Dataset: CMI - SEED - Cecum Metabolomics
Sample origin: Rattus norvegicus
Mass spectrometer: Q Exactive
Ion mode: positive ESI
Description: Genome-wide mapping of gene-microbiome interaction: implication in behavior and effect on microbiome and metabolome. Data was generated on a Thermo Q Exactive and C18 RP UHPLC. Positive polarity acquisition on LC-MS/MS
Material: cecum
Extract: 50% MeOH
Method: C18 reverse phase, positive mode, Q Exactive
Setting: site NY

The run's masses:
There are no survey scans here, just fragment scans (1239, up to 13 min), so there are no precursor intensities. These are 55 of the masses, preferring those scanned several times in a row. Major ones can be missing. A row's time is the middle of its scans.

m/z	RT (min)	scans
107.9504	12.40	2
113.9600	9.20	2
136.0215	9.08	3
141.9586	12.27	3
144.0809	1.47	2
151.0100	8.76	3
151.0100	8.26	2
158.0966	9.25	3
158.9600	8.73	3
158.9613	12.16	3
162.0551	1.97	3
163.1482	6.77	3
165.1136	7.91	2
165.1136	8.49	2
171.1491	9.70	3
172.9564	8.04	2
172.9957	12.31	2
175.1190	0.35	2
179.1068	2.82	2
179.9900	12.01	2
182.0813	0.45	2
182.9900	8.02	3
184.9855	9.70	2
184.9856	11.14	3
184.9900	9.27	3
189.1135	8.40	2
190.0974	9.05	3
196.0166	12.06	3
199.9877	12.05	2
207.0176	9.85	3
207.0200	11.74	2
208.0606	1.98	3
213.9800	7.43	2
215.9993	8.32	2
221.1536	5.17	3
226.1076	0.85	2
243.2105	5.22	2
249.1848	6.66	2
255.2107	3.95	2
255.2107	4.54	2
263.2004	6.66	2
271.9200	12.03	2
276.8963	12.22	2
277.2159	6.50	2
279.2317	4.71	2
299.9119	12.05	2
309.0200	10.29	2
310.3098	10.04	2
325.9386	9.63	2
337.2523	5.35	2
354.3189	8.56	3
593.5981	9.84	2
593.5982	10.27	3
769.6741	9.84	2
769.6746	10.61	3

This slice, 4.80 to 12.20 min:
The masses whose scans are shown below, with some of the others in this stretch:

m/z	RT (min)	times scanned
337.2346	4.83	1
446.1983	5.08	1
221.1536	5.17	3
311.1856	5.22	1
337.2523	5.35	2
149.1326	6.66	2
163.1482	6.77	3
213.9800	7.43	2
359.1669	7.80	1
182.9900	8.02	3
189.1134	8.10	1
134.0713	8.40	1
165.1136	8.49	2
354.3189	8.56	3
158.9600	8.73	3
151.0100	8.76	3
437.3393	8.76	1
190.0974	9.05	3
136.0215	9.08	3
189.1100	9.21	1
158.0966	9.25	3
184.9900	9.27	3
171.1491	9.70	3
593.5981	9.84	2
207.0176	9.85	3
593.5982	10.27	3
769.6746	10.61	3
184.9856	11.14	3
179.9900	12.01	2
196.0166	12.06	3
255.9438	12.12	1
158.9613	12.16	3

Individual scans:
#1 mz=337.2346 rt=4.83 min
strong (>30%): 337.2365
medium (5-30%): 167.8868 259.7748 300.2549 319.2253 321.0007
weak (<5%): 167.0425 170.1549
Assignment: Formula candidates: C18H34NaO4+ 0.16. Neutral losses: H2O to 319.2253.

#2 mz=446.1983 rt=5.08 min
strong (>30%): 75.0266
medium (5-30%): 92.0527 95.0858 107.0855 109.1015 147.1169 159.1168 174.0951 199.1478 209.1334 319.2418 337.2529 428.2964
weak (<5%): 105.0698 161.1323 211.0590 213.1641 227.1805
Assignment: By mass alone: 159.1168 C12H15+, 147.1169 C11H15+, 109.1015 C8H13+, 107.0855 C8H11+, 95.0858 C7H11+.

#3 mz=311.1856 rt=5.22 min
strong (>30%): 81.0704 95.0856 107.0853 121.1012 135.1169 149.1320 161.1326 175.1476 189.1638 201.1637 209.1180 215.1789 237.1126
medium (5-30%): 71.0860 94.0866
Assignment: Ion C17H27O5+, likely [M+H]+ of C17H26O5; structure open. A better scan would help confirm this.
Peak formulas, by exact mass:
  71.0860: C5H11+
  81.0704: C6H9+
  95.0856: C7H11+
  107.0853: C8H11+
  121.1012: C9H13+
  135.1169: C10H15+
  149.1320: C11H17+
  161.1326: C12H17+
  175.1476: C13H19+
  189.1638: C14H21+
  201.1637: C15H21+
  209.1180: C12H17O3+
  215.1789: C16H23+ (loss of CH4O5)
  237.1126: C13H17O4+ (loss of C4H10O)

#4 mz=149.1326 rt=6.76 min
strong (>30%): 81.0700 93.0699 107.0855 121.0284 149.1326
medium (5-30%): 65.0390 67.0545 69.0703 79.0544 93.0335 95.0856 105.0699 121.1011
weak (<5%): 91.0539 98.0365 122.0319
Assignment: The ion is C11H17+.
Peak formulas, by exact mass:
  65.0390: C5H5+ (loss of C6H12)
  67.0545: C5H7+ (loss of C6H10)
  69.0703: C5H9+ (loss of C6H8)
  79.0544: C6H7+ (loss of C5H10)
  81.0700: C6H9+ (loss of C5H8)
  91.0539: C7H7+ (loss of C4H10)
  93.0699: C7H9+ (loss of C4H8)
  95.0856: C7H11+ (loss of C4H6)
  105.0699: C8H9+ (loss of C3H8)
  107.0855: C8H11+ (loss of C3H6)
  121.1011: C9H13+ (loss of C2H4)
  149.1326: precursor

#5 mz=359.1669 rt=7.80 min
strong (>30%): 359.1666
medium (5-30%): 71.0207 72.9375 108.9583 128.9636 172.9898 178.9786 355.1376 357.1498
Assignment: Probably not a sample metabolite as such: iron adduct ion, FeC17H34NOCl+. A better scan would help confirm this.

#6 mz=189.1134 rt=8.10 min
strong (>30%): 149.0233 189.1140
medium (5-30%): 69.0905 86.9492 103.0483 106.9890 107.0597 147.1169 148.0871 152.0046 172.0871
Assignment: The ion is C10H13N4+. A better scan would help confirm this.

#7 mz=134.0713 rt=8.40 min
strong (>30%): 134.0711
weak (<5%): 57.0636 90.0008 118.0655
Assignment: Tentative composition C7H8N3+.

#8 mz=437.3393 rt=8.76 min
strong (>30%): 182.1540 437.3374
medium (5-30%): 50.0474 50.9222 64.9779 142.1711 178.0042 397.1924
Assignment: The ion is C28H46NaO2+. Another ion of the same compound would help confirm this.

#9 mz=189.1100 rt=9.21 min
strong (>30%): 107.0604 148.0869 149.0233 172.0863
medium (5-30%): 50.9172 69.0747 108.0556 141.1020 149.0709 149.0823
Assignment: By mass alone: 141.1020 C7H13N2O+, 108.0556 C5H6N3+, 107.0604 C6H7N2+.

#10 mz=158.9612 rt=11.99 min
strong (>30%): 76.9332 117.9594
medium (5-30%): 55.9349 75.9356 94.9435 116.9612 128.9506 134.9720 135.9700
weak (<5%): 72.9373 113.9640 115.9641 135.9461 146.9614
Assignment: Likely inorganic or metal-containing ion.

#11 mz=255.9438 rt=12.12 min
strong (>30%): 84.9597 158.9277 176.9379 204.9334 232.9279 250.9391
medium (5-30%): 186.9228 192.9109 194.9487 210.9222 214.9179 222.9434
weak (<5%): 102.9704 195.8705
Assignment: Likely inorganic or metal-containing ion.

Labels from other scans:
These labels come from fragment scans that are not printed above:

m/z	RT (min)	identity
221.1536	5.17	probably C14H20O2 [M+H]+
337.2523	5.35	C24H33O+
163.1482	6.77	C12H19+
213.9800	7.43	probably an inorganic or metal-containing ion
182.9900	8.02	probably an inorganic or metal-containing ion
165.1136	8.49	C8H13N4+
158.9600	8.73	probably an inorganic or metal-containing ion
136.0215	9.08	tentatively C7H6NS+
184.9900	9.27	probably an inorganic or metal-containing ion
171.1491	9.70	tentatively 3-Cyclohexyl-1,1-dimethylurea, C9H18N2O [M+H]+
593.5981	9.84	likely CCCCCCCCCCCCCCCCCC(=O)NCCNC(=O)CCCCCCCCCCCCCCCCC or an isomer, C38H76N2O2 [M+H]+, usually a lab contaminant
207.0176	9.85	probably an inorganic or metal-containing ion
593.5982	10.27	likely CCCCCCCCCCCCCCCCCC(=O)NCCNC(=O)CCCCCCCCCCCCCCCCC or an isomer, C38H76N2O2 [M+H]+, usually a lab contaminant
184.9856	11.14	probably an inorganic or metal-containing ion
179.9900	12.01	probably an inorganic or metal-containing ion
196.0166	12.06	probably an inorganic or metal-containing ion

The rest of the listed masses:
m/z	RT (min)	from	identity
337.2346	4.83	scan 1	unknown
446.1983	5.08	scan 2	unknown
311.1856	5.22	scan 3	probably C17H26O5 [M+H]+
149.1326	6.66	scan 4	C11H17+
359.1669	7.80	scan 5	probably an iron adduct ion
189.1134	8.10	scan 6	probably C10H13N4+
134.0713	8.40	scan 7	tentatively C7H8N3+
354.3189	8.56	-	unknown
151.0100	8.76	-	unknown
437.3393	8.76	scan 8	probably C28H46NaO2+
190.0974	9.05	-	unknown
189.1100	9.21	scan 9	unknown
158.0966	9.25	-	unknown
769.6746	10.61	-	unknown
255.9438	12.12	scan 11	probably an inorganic or metal-containing ion
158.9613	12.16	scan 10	probably an inorganic or metal-containing ion